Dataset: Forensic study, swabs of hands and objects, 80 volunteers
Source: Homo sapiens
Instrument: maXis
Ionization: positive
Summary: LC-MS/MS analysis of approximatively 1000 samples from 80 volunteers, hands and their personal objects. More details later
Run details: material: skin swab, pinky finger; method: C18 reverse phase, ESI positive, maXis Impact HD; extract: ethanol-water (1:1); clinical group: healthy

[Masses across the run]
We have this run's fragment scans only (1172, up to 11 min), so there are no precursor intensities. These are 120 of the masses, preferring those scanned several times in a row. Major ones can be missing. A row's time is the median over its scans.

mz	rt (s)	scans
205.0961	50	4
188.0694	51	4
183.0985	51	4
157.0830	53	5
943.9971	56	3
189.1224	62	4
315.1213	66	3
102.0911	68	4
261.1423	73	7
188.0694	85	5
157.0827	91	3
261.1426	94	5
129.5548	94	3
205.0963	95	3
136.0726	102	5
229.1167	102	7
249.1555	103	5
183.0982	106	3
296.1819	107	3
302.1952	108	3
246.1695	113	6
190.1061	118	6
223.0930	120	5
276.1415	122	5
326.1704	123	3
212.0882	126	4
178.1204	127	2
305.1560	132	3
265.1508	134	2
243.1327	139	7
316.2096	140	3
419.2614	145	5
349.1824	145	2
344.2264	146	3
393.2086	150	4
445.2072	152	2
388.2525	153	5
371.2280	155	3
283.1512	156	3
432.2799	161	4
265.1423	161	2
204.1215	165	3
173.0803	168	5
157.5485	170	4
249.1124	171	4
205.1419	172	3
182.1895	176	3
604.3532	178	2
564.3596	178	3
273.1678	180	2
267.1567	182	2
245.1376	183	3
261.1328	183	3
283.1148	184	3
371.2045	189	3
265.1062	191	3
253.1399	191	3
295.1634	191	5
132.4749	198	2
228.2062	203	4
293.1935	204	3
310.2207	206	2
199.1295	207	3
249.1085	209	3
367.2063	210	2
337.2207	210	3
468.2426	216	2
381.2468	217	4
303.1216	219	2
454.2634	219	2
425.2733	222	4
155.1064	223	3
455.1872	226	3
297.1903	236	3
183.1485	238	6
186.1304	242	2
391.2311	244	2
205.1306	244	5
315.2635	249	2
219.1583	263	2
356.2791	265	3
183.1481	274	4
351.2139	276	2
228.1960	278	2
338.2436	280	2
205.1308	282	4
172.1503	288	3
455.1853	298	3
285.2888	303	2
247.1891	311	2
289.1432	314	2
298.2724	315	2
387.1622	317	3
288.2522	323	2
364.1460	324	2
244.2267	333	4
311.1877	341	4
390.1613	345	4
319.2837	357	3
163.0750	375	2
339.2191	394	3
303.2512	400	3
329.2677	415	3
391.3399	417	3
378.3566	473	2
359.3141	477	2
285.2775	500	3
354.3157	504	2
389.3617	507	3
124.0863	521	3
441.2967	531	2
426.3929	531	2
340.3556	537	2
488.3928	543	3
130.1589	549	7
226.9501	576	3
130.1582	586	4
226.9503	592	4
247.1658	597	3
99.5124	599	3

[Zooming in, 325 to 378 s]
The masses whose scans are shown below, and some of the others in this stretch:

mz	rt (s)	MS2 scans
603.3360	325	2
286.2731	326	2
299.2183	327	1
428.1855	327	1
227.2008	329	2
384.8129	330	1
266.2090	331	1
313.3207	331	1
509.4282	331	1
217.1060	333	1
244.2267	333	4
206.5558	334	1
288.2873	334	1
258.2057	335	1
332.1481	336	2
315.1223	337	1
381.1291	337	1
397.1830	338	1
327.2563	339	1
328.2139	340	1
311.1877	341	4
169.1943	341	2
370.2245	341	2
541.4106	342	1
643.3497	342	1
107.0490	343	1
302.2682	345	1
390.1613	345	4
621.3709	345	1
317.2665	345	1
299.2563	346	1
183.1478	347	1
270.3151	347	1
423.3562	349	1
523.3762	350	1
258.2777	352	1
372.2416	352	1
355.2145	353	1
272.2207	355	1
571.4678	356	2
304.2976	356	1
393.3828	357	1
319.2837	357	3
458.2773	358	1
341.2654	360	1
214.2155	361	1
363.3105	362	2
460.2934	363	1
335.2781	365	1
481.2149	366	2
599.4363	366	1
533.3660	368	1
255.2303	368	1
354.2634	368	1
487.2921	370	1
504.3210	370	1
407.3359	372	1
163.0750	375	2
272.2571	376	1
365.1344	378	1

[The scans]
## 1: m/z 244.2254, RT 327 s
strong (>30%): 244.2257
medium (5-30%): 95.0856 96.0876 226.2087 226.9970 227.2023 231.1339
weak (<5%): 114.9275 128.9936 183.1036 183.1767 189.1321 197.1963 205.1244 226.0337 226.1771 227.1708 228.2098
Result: Best ion formula, uncertain: C14H30NO2+.

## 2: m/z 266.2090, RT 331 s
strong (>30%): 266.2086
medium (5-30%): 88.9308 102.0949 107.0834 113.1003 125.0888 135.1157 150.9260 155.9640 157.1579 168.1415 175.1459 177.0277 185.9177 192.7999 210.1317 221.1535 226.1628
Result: The ion is C14H29NNaO2+. Another ion of the same compound would help confirm this.

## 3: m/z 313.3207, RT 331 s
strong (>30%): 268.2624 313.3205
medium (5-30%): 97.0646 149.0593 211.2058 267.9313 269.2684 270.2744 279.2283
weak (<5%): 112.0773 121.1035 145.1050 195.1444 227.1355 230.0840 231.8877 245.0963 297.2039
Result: C19H41N2O+; most likely C19H40N2O as [M+H]+. No structure assigned.
Peak assignments:
97.0646: C6H9O+
211.2058: C14H27O+
268.2624: C17H34NO+ loss of C2H7N
313.3205: precursor

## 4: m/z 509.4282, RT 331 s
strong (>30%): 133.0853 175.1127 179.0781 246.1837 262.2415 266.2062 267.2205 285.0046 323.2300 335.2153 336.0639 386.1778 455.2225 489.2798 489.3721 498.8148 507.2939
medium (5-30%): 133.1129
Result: Best ion formula, uncertain: C28H58N2NaO4+. Another ion of the same compound would help confirm this. Some main peaks are unassigned, so the spectrum may be mixed.

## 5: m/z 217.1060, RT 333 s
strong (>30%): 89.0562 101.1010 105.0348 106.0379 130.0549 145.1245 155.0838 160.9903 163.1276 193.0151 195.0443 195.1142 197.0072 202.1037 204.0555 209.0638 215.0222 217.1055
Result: Best ion formula, uncertain: C10H17O5+. The call may need more than this one scan. Some main peaks are unassigned, so the spectrum may be mixed.

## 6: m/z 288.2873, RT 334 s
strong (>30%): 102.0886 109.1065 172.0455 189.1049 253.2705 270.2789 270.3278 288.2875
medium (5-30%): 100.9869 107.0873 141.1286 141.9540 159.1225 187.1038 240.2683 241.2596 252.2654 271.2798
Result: Best ion formula, uncertain: C17H38NO2+. A better scan would help confirm this. Some main peaks are unassigned, so the spectrum may be mixed.

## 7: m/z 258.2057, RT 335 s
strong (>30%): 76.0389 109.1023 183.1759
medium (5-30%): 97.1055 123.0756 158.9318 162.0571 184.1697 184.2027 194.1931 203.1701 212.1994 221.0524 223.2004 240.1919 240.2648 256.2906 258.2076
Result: C14H28NO3+; most likely C14H27NO3 as [M+H]+. No structure assigned.

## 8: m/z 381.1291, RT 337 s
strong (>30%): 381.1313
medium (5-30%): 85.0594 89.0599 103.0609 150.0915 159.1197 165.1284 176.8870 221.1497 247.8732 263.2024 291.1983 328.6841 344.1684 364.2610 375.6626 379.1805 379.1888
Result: Best ion formula, uncertain: C20H22NaO6+.

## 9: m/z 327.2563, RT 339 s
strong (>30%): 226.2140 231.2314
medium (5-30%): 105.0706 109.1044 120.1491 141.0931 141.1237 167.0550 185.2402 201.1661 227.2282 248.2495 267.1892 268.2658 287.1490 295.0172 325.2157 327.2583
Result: Small ions: 105.0706 C8H9+.

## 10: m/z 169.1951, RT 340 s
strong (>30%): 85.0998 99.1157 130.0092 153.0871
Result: The ion is C12H25+.
Peak assignments:
85.0998: C6H13+ loss of C6H12
99.1157: C7H15+ loss of C5H10

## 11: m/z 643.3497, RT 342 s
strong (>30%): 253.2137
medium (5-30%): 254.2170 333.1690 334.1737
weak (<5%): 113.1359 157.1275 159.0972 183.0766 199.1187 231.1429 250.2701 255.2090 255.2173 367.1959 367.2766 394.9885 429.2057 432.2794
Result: The ion is C28H60NaO10S2+.

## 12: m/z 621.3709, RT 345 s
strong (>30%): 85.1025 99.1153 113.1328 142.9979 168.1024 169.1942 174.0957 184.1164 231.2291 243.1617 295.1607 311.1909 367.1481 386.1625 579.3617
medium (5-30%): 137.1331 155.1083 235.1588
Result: Best ion formula, uncertain: C28H61O10S2+. Another ion of the same compound would help confirm this.

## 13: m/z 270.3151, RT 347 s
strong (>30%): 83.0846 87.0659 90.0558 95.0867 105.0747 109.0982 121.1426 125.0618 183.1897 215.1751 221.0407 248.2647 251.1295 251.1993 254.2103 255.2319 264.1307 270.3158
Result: Best ion formula, uncertain: C18H40N+. A better scan would help confirm this. Some main peaks are unassigned, so the spectrum may be mixed.

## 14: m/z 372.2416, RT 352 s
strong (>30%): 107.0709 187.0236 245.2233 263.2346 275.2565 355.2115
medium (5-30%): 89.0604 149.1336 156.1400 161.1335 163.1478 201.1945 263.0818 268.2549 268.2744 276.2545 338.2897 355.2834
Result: Small ions: 163.1478 C12H19+, 89.0604 C4H9O2+. Possible markers: 89.0604 (polyethylene glycol unit).

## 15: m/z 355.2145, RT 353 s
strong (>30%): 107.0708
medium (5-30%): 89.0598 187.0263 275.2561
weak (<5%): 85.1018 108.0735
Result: Likely 2-(2-dodecoxyethoxy)ethyl hydrogen sulfate, CCCCCCCCCCCCOCCOCCOS(=O)(=O)O or a close isomer (C16H34O6S, [M+H]+).
Peak assignments:
89.0598: C4H9O2+
107.0708: C4H11O3+
187.0263: C4H11O6S+
275.2561: C16H35O3+ loss of SO3

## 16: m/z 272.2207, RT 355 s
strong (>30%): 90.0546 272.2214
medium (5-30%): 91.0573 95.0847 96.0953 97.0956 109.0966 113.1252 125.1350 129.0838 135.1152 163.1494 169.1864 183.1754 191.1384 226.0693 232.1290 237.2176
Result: C15H30NO3+; most likely C15H29NO3 as [M+H]+. No structure assigned.
Peak assignments:
90.0546: C3H8NO2+
95.0847: C7H11+
272.2214: precursor

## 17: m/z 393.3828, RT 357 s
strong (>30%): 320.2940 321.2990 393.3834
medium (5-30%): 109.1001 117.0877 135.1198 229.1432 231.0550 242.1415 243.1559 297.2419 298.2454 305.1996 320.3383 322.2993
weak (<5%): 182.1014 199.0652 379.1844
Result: Best ion formula, uncertain: C25H49N2O+.
Peak assignments:
109.1001: C8H13+
320.2940: C21H38NO+ loss of C4H11N
393.3834: precursor

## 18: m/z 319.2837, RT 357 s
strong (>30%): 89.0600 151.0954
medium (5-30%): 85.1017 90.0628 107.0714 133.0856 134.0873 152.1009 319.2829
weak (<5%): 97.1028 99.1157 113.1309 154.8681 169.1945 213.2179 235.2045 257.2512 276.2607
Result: The ion is C18H39O4+.
Peak assignments:
85.1017: C6H13+
151.0954: C6H15O4+
169.1945: C12H25+
319.2829: precursor

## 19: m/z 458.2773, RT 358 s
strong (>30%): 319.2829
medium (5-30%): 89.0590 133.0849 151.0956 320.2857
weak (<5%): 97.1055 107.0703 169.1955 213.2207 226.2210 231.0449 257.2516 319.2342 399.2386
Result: C20H44NO8S+; most likely C20H40O8S as [M+NH4]+. No structure assigned.
Ranked candidates for C20H40O8S [M+NH4]+:
CCCCCCCCCCCCOCCOCCOCCOS(=O)(=O)OC(C)=O (in silico) (0.19)
something else (0.81)
Peak assignments:
89.0590: C4H9O2+
107.0703: C4H11O3+
133.0849: C6H13O3+
151.0956: C6H15O4+
319.2829: C18H39O4+

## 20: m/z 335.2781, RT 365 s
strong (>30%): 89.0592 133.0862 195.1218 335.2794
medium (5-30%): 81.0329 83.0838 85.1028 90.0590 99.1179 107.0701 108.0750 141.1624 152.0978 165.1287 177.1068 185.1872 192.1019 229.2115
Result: Best ion formula, uncertain: C18H39O5+. The call may need more than this one scan.
Ranked candidates for C18H38O5 [M+H]+:
2-[2-[2-(2-decan-2-yloxyethoxy)ethoxy]ethoxy]ethanol, CCCCCCCCC(C)OCCOCCOCCOCCO (0.12)
2-[2-[2-(2-decoxyethoxy)ethoxy]ethoxy]ethanol, CCCCCCCCCCOCCOCCOCCOCCO (0.10)
something else (0.78)
Peak assignments:
81.0329: C5H5O+
107.0701: C4H11O3+
141.1624: C10H21+
195.1218: C8H19O5+
335.2794: precursor

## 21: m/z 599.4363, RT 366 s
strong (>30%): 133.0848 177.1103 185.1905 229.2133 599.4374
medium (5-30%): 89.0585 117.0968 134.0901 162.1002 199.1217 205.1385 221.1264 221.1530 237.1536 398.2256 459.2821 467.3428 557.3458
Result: The ion is C30H63O11+. A better scan would help confirm this. Some main peaks are unassigned, so the spectrum may be mixed.

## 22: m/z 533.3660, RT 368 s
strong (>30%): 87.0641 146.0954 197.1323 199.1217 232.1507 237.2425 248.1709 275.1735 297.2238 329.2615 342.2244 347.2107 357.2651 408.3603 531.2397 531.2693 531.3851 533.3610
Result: Best ion formula, uncertain: C26H54NaO9+. Another ion of the same compound would help confirm this. Some main peaks are unassigned, so the spectrum may be mixed.

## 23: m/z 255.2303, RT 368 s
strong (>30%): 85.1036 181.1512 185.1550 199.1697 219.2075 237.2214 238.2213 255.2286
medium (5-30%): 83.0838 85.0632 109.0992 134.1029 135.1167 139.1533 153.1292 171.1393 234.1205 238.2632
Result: The ion is C16H31O2+. Some main peaks are unassigned, so the spectrum may be mixed.

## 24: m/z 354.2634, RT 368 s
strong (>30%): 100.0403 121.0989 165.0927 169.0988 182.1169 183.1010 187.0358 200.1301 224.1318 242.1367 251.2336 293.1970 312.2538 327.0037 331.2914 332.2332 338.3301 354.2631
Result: Best ion formula, uncertain: C20H36NO4+. Some main peaks are unassigned, so the spectrum may be mixed.

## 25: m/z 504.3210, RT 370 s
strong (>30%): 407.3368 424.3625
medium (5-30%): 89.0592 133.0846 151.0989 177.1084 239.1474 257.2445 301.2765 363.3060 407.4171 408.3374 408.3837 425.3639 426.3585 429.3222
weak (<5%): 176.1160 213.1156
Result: [M+NH4]+ of C22H46O9S; a weak lead is C12-alkyl-5-ethoxy-sulfate, CCCCCCCCCCCCOCCOCCOCCOCCOCCOS(=O)(=O)O or something close to it.
Peak assignments:
89.0592: C4H9O2+
133.0846: C6H13O3+
407.3368: C22H47O6+ loss of H3NO3S

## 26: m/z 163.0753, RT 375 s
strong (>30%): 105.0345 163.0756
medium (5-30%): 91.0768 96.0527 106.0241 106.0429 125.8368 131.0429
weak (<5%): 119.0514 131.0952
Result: The ion is C10H11O2+. A better scan would help confirm this.

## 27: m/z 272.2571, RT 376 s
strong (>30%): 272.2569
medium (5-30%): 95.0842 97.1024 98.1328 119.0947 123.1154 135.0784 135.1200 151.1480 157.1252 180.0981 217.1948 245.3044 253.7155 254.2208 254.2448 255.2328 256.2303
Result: The ion is C16H34NO2+.

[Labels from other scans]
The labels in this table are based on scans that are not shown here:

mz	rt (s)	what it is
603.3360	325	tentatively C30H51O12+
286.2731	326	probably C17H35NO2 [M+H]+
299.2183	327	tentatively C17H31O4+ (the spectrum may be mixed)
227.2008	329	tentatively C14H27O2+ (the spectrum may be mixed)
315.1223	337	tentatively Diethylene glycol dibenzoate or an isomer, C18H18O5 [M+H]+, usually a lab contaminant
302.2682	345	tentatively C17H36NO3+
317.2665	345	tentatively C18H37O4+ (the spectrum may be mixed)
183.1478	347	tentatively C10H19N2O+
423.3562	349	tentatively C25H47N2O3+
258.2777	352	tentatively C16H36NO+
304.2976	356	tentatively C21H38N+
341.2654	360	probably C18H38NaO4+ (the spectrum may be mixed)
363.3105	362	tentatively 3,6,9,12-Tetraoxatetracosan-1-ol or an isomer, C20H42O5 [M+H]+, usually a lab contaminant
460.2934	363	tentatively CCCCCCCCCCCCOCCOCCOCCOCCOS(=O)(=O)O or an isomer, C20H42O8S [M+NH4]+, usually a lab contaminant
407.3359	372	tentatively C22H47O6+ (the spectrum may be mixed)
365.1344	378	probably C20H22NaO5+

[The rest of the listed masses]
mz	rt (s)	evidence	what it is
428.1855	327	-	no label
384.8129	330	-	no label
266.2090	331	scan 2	probably C14H29NNaO2+
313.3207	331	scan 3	probably C19H40N2O [M+H]+
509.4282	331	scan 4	tentatively C28H58N2NaO4+ (the spectrum may be mixed)
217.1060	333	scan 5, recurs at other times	tentatively C10H17O5+ (the spectrum may be mixed) (perhaps background, or a peak's tail)
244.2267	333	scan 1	tentatively C14H30NO2+
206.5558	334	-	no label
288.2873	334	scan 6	tentatively C17H38NO2+ (the spectrum may be mixed)
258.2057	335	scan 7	probably C14H27NO3 [M+H]+
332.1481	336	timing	probably [M+NH4]+ of the molecule that gives 315.1223 (tentatively Diethylene glycol dibenzoate or an isomer), usually a lab contaminant
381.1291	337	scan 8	tentatively C20H22NaO6+
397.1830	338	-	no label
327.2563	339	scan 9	no label
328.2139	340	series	probably a PEG-type polymer or detergent, one of a series with steps of C2H4O
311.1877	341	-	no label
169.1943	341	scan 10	C12H25+
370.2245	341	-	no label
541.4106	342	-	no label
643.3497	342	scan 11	C28H60NaO10S2+
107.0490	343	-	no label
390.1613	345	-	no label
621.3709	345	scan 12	tentatively C28H61O10S2+
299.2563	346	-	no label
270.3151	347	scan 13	tentatively C18H40N+ (the spectrum may be mixed)
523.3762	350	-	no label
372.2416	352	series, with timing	probably [M+NH4]+ of the molecule that gives 355.2145 (likely 2-(2-dodecoxyethoxy)ethyl hydrogen sulfate or an isomer), usually a lab contaminant
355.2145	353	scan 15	likely 2-(2-dodecoxyethoxy)ethyl hydrogen sulfate or an isomer, C16H34O6S [M+H]+, usually a lab contaminant
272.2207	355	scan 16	probably C15H29NO3 [M+H]+
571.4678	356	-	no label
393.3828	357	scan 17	tentatively C25H49N2O+
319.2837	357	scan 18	C18H39O4+
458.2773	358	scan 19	probably C20H40O8S [M+NH4]+
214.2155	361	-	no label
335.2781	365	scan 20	tentatively C18H39O5+
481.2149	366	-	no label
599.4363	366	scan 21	probably C30H63O11+ (the spectrum may be mixed)
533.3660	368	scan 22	tentatively C26H54NaO9+ (the spectrum may be mixed)
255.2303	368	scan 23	probably C16H31O2+ (the spectrum may be mixed)
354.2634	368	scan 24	tentatively C20H36NO4+ (the spectrum may be mixed)
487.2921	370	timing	probably [M+H]+ of the molecule that gives 504.3210 (tentatively C12-alkyl-5-ethoxy-sulfate or an isomer), usually a lab contaminant
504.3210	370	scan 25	tentatively C12-alkyl-5-ethoxy-sulfate or an isomer, C22H46O9S [M+NH4]+, usually a lab contaminant
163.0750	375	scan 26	probably C10H11O2+
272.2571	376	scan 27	probably C16H34NO2+

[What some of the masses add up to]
- At 337 s, 2 masses probably come from one molecule, tentatively Diethylene glycol dibenzoate or an isomer (C18H18O5), usually a lab contaminant: 315.1223 [M+H]+ and 332.1481 [M+NH4]+.
- At 353 s, 2 masses probably come from one molecule, likely 2-(2-dodecoxyethoxy)ethyl hydrogen sulfate or an isomer (C16H34O6S), usually a lab contaminant: 355.2145 [M+H]+ and 372.2416 [M+NH4]+.
- At 370 s, 2 masses probably come from one molecule, tentatively C12-alkyl-5-ethoxy-sulfate or an isomer (C22H46O9S), usually a lab contaminant: 504.3210 [M+NH4]+ and 487.2921 [M+H]+.